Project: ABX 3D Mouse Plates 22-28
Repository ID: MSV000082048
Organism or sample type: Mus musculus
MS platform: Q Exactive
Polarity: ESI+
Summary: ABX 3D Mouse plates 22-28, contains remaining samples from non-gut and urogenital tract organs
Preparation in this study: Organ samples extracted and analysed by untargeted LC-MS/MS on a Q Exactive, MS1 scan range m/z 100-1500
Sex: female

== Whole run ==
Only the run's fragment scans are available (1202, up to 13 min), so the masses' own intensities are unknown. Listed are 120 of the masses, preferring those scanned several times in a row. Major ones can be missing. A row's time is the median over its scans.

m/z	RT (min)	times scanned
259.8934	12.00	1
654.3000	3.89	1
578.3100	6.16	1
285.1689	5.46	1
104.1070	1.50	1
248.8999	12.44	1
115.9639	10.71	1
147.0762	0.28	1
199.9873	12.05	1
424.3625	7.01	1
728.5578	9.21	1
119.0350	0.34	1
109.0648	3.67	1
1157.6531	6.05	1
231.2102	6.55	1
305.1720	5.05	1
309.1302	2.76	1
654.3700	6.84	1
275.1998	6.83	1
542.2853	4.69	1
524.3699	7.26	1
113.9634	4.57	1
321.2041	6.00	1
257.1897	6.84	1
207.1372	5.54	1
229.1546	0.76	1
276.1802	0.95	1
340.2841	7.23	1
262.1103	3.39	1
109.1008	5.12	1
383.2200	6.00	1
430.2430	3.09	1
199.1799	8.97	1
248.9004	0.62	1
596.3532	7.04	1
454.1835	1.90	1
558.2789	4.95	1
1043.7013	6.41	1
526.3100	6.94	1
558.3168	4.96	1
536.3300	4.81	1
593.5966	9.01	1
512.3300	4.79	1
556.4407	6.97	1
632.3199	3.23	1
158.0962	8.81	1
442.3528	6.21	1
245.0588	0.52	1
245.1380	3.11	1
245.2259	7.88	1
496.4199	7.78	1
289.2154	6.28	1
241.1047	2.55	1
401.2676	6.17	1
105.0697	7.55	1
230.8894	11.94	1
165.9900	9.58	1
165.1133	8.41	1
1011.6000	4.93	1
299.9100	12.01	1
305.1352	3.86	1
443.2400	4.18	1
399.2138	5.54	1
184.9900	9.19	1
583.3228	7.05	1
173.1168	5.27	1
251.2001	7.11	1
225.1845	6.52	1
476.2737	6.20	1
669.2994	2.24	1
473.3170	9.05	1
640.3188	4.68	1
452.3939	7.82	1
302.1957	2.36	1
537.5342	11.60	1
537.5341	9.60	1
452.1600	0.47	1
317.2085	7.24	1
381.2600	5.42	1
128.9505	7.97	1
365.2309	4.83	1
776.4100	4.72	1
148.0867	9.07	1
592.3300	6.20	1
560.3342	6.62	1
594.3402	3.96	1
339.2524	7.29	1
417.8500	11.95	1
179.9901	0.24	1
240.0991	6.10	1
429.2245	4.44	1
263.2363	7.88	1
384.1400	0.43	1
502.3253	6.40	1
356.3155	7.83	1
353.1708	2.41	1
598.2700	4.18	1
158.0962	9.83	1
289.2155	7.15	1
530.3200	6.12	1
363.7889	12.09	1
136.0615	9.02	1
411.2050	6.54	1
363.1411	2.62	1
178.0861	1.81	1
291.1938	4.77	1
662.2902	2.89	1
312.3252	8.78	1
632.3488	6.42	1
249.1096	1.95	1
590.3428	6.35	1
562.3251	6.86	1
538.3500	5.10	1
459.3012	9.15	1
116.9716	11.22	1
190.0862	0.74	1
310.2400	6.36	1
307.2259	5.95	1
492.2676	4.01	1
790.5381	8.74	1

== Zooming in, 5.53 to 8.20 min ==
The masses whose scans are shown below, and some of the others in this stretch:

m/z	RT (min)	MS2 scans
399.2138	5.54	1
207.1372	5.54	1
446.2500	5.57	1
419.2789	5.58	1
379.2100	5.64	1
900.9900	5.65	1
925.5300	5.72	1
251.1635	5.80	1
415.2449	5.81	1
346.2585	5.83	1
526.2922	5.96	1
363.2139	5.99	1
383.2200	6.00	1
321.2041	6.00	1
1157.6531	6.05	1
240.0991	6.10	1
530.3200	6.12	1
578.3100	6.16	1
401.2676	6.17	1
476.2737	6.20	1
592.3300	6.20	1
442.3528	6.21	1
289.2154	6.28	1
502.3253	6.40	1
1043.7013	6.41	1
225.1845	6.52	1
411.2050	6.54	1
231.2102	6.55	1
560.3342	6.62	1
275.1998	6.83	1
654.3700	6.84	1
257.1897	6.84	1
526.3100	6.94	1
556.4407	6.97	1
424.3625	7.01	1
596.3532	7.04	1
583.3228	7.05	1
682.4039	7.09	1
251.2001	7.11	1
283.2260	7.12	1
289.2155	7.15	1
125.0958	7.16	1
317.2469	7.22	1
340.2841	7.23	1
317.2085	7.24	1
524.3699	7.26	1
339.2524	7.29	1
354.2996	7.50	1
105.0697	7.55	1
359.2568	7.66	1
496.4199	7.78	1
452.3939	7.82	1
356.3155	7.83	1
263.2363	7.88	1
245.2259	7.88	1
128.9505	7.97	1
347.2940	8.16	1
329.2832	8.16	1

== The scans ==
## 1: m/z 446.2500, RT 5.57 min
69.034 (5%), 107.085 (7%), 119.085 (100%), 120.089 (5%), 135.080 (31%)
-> Formula candidates: C23H37NNaO6+ 0.15. Low-mass fragments fit 135.080 C9H11O+, 119.085 C9H11+, 107.085 C8H11+, 69.034 C4H5O+.

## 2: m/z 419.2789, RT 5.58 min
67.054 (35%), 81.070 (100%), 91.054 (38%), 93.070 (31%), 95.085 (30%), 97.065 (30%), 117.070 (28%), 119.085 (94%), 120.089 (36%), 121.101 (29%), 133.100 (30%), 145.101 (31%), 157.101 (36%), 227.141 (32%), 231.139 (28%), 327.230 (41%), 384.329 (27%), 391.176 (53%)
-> Ion formula C25H39O5+; adduct and structure open.
Fragment ions: 67.054 C5H7+; 81.070 C6H9+; 91.054 C7H7+; 93.070 C7H9+; 95.085 C7H11+; 97.065 C6H9O+; 117.070 C9H9+; 119.085 C9H11+; 121.101 C9H13+; 133.100 C10H13+; 145.101 C11H13+; 157.101 C12H13+

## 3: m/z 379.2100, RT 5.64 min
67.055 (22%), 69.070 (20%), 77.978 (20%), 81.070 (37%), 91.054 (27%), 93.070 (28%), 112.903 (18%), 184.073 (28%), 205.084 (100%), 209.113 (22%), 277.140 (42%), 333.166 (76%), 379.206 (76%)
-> Low-mass fragments fit 93.070 C7H9+, 91.054 C7H7+, 81.070 C6H9+, 69.070 C5H9+, 67.055 C5H7+. Often a marker: 91.054 (benzyl or tropylium); isomers are possible.

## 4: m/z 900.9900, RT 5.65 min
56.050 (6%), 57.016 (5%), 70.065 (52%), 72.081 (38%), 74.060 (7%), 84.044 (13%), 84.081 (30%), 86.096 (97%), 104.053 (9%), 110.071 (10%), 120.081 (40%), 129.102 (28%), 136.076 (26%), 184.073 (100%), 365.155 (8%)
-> Low-mass fragments fit 136.076 C8H10NO+, 129.102 C6H13N2O+, 120.081 C8H10N+, 110.071 C5H8N3+, 86.096 C5H12N+, 84.081 C5H10N+, 84.044 C4H6NO+, 74.060 C3H8NO+, 72.081 C4H10N+, 70.065 C4H8N+, 56.050 C3H6N+. Often a marker: 136.076 (tyrosine immonium), 120.081 (phenylalanine immonium), 84.081 (lysine or pipecolate immonium); isomers are possible.

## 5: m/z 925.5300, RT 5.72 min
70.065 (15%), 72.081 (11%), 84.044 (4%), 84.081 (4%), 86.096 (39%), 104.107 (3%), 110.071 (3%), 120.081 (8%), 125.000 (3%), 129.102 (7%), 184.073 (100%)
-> Tentatively the lipid LPE 16:1 (C21H42NO7P, [2M+Na]+). This ion alone may not settle the call.
Fragment ions: 70.065 C4H8N+; 72.081 C4H10N+; 84.081 C5H10N+; 86.096 C5H12N+; 120.081 C8H10N+; 129.102 C6H13N2O+

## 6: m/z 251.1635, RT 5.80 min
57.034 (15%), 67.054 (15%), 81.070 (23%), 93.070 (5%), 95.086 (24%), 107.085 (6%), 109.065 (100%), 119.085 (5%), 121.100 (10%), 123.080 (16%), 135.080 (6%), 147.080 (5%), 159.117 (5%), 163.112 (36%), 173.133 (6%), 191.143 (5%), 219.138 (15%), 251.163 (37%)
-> Ion formula C15H23O3+; adduct and structure open.
Fragment ions: 57.034 C3H5O+; 67.054 C5H7+; 81.070 C6H9+; 93.070 C7H9+; 95.086 C7H11+; 107.085 C8H11+; 109.065 C7H9O+; 119.085 C9H11+; 121.100 C9H13+; 123.080 C8H11O+; 135.080 C9H11O+; 147.080 C10H11O+; 159.117 C12H15+; 163.112 C11H15O+; 173.133 C13H17+; 191.143 C13H19O+; 219.138 C14H19O2+; 251.163 C15H23O3+ precursor

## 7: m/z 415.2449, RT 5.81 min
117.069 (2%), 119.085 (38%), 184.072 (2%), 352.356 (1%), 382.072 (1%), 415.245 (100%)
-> Ion formula C23H36NaO5+; adduct and structure open. This ion alone may not settle the call.
Fragment ions: 117.069 C9H9+; 119.085 C9H11+; 415.245 C23H36NaO5+ precursor

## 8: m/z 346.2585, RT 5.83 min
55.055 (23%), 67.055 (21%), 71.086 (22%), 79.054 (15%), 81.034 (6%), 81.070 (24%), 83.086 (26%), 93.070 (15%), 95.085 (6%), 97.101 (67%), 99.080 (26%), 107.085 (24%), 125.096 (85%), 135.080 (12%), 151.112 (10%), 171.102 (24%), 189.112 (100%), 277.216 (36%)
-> Ion formula C18H36NO5+; adduct and structure open.
Fragment ions: 55.055 C4H7+; 67.055 C5H7+; 71.086 C5H11+; 79.054 C6H7+; 81.034 C5H5O+; 81.070 C6H9+; 83.086 C6H11+; 93.070 C7H9+; 95.085 C7H11+; 97.101 C7H13+; 99.080 C6H11O+; 107.085 C8H11+; 125.096 C8H13O+; 135.080 C9H11O+; 151.112 C10H15O+; 171.102 C9H15O3+; 189.112 C9H17O4+

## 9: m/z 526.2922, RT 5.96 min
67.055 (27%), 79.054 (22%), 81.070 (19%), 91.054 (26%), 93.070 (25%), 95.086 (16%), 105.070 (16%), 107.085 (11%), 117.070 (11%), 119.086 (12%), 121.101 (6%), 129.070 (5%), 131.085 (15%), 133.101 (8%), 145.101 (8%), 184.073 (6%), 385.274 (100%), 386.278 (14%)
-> Ion formula C27H45NO7P+; adduct and structure open. Class: Glycerophospholipids.
Fragment ions: 67.055 C5H7+; 79.054 C6H7+; 81.070 C6H9+; 91.054 C7H7+; 93.070 C7H9+; 95.086 C7H11+; 105.070 C8H9+; 107.085 C8H11+; 117.070 C9H9+; 119.086 C9H11+; 121.101 C9H13+; 129.070 C10H9+; 131.085 C10H11+; 133.101 C10H13+; 145.101 C11H13+; 184.073 C5H15NO4P+; 385.274 C25H37O3+

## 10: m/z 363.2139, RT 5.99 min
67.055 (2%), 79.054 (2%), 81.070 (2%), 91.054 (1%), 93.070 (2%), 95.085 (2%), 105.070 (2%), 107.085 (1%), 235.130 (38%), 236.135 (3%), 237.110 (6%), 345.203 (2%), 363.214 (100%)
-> Likely formula C19H32O5 ([M+Na]+, ion C19H32NaO5+).
Fragment ions: 67.055 C5H7+; 79.054 C6H7+; 81.070 C6H9+; 93.070 C7H9+; 95.085 C7H11+; 105.070 C8H9+; 235.130 C12H20NaO3+; 237.110 C11H18NaO4+; 345.203 C19H30NaO4+; 363.214 C19H32NaO5+ precursor

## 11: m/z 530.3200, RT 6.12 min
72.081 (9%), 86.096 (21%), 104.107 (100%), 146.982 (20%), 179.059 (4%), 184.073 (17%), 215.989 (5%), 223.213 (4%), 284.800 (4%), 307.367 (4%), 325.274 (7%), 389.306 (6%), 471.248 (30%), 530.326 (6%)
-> Ion formula C25H50NNaO7P+; adduct and structure open. Class: Glycerophospholipids.
Fragment ions: 72.081 C4H10N+; 86.096 C5H12N+; 104.107 C5H14NO+; 146.982 C2H5NaO4P+; 325.274 C20H37O3+; 471.248 C22H41NaO7P+; 530.326 C25H50NNaO7P+ precursor

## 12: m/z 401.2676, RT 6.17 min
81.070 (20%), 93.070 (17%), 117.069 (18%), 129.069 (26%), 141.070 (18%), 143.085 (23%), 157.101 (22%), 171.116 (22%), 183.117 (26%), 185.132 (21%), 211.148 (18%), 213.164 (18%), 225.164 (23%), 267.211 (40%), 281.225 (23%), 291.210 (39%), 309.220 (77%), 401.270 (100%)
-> Ion formula C25H37O4+; adduct and structure open.
Fragment ions: 81.070 C6H9+; 93.070 C7H9+; 117.069 C9H9+; 129.069 C10H9+; 141.070 C11H9+; 143.085 C11H11+; 157.101 C12H13+; 171.116 C13H15+; 183.117 C14H15+; 185.132 C14H17+; 211.148 C16H19+; 213.164 C16H21+; 225.164 C17H21+; 267.211 C20H27+; 291.210 C22H27+; 309.220 C22H29O+; 401.270 C25H37O4+ precursor

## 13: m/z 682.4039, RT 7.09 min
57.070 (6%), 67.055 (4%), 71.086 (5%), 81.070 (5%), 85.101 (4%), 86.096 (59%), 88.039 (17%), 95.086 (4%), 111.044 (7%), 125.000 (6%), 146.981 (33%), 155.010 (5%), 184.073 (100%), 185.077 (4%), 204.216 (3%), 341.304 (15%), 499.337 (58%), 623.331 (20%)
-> Ion formula C34H62NNaO9P+; adduct and structure open.
Fragment ions: 57.070 C4H9+; 67.055 C5H7+; 71.086 C5H11+; 81.070 C6H9+; 85.101 C6H13+; 86.096 C5H12N+; 88.039 C3H6NO2+; 95.086 C7H11+; 111.044 C6H7O2+; 146.981 C2H5NaO4P+; 341.304 C21H41O3+; 623.331 C31H53NaO9P+

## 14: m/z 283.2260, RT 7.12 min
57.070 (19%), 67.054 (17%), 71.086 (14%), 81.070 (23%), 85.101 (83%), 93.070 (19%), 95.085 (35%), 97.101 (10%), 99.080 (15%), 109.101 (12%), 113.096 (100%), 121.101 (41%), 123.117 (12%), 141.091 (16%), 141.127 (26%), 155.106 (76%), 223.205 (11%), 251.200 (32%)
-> Ion formula C17H31O3+; adduct and structure open.
Fragment ions: 57.070 C4H9+; 67.054 C5H7+; 71.086 C5H11+; 81.070 C6H9+; 85.101 C6H13+; 93.070 C7H9+; 95.085 C7H11+; 97.101 C7H13+; 99.080 C6H11O+; 109.101 C8H13+; 113.096 C7H13O+; 121.101 C9H13+; 123.117 C9H15+; 141.091 C8H13O2+; 141.127 C9H17O+; 155.106 C9H15O2+; 223.205 C15H27O+; 251.200 C16H27O2+

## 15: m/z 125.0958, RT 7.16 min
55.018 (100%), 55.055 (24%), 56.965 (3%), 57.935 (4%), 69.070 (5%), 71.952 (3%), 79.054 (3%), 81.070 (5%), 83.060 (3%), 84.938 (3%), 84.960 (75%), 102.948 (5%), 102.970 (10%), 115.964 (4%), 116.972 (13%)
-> Ion formula C8H13O+; adduct and structure open.
Fragment ions: 55.018 C3H3O+; 55.055 C4H7+; 69.070 C5H9+; 81.070 C6H9+

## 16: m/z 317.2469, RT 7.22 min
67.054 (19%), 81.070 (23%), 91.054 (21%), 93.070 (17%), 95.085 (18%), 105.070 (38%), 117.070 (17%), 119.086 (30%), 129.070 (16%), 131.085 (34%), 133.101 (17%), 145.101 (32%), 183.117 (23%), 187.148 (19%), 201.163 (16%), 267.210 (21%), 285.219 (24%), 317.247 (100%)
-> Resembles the [M+H-H2O]+ spectrum of FA 20:4;O (m/z 303.2319); the precursor differs by +CH2. (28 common, 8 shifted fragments) Ion formula C21H33O2+. Reads as one more CH2 (methylated form or homolog). The formula is firmer than the structure.
Fragment ions: 67.054 C5H7+; 81.070 C6H9+; 91.054 C7H7+; 93.070 C7H9+; 95.085 C7H11+; 105.070 C8H9+; 117.070 C9H9+; 119.086 C9H11+; 129.070 C10H9+; 131.085 C10H11+; 133.101 C10H13+; 145.101 C11H13+; 187.148 C14H19+; 201.163 C15H21+; 267.210 C20H27+; 317.247 C21H33O2+ precursor

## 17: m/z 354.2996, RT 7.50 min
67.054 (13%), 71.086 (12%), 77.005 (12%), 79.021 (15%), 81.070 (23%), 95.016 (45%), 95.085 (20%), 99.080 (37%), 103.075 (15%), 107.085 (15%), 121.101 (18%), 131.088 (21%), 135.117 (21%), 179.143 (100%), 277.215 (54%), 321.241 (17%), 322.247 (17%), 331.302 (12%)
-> Ion formula C21H40NO3+; adduct and structure open.
Fragment ions: 67.054 C5H7+; 71.086 C5H11+; 81.070 C6H9+; 95.085 C7H11+; 99.080 C6H11O+; 103.075 C5H11O2+; 107.085 C8H11+; 121.101 C9H13+; 135.117 C10H15+; 179.143 C12H19O+; 277.215 C18H29O2+

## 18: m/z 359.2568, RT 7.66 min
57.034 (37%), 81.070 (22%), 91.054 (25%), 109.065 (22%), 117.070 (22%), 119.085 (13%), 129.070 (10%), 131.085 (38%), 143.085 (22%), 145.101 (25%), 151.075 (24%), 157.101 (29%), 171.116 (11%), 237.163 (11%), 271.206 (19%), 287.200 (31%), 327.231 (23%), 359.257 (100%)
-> Ion formula C23H35O3+; adduct and structure open.
Fragment ions: 57.034 C3H5O+; 81.070 C6H9+; 91.054 C7H7+; 109.065 C7H9O+; 117.070 C9H9+; 119.085 C9H11+; 129.070 C10H9+; 131.085 C10H11+; 143.085 C11H11+; 145.101 C11H13+; 151.075 C9H11O2+; 157.101 C12H13+; 171.116 C13H15+; 271.206 C19H27O+; 287.200 C19H27O2+; 327.231 C22H31O2+; 359.257 C23H35O3+ precursor

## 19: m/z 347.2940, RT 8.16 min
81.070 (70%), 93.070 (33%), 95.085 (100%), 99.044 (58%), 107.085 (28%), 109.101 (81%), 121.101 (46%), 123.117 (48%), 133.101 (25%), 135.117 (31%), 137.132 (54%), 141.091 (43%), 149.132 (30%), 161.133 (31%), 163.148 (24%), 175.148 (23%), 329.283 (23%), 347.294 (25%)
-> Ion formula C23H39O2+; adduct and structure open.
Fragment ions: 81.070 C6H9+; 93.070 C7H9+; 95.085 C7H11+; 99.044 C5H7O2+; 107.085 C8H11+; 109.101 C8H13+; 121.101 C9H13+; 123.117 C9H15+; 133.101 C10H13+; 135.117 C10H15+; 137.132 C10H17+; 141.091 C8H13O2+; 149.132 C11H17+; 161.133 C12H17+; 163.148 C12H19+; 175.148 C13H19+; 329.283 C23H37O+; 347.294 C23H39O2+ precursor

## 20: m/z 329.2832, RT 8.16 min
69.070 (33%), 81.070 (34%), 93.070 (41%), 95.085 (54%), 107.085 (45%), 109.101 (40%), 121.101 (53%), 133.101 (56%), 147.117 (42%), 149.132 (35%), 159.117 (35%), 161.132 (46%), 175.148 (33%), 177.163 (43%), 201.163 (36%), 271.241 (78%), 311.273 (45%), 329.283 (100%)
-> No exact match. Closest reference: 24-oxocholesterol (LMST01010133), CC(C)C(=O)CCC(C)C1CCC2C3CC=C4CC(O)CCC4(C)C3CCC12C ([M+H-H2O]+ 383.3308), shifted by -54.0470 (-C4H6). 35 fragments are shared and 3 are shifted. That gives C23H37O+. Treat the relationship as a lead only.
Fragment ions: 69.070 C5H9+; 81.070 C6H9+; 93.070 C7H9+; 95.085 C7H11+; 107.085 C8H11+; 109.101 C8H13+; 121.101 C9H13+; 133.101 C10H13+; 147.117 C11H15+; 149.132 C11H17+; 159.117 C12H15+; 161.132 C12H17+; 175.148 C13H19+; 177.163 C13H21+; 201.163 C15H21+; 311.273 C23H35+; 329.283 C23H37O+ precursor

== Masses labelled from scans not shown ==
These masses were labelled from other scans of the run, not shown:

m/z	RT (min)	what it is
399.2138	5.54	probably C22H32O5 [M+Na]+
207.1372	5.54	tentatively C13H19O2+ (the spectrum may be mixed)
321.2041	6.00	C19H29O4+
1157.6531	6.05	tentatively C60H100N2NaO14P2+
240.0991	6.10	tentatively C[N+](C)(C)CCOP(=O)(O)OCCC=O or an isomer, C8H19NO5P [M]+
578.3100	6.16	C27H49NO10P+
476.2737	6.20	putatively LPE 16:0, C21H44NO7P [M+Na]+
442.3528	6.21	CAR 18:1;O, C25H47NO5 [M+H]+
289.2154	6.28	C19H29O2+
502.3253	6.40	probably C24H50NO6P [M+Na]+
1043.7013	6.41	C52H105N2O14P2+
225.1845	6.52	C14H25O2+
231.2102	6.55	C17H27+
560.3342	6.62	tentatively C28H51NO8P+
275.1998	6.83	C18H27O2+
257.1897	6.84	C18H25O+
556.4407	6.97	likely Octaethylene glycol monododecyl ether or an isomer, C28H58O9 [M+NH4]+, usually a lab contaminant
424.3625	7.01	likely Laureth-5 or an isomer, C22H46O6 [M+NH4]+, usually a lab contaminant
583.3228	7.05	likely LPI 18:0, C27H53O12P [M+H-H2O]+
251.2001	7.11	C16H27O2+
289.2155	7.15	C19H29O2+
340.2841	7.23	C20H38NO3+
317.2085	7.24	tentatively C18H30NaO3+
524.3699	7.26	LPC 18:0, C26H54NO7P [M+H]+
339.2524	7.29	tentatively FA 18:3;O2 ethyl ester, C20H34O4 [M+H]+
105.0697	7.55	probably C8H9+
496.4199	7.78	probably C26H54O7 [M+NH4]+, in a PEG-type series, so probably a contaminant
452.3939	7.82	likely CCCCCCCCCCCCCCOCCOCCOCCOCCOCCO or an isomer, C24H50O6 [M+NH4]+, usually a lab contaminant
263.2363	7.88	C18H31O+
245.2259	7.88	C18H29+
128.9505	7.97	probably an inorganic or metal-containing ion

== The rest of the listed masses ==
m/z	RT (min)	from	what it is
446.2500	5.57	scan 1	unassigned
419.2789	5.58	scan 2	C25H39O5+
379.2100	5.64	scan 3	unassigned
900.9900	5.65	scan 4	unassigned
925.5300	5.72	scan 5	tentatively LPE 16:1, C21H42NO7P [2M+Na]+
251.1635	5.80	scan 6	C15H23O3+
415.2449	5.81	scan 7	probably C23H36NaO5+
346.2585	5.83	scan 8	C18H36NO5+
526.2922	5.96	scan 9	C27H45NO7P+
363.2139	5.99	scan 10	probably C19H32O5 [M+Na]+
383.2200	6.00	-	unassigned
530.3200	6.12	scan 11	C25H50NNaO7P+
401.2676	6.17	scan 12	C25H37O4+
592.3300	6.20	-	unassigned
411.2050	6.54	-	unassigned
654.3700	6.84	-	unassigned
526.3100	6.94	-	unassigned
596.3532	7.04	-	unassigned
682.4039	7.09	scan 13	C34H62NNaO9P+
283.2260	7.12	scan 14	C17H31O3+
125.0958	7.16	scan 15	C8H13O+
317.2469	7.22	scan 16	C21H33O2+
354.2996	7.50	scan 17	C21H40NO3+
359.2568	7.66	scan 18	C23H35O3+
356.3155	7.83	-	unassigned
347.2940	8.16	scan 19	C23H39O2+
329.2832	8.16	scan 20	C23H37O+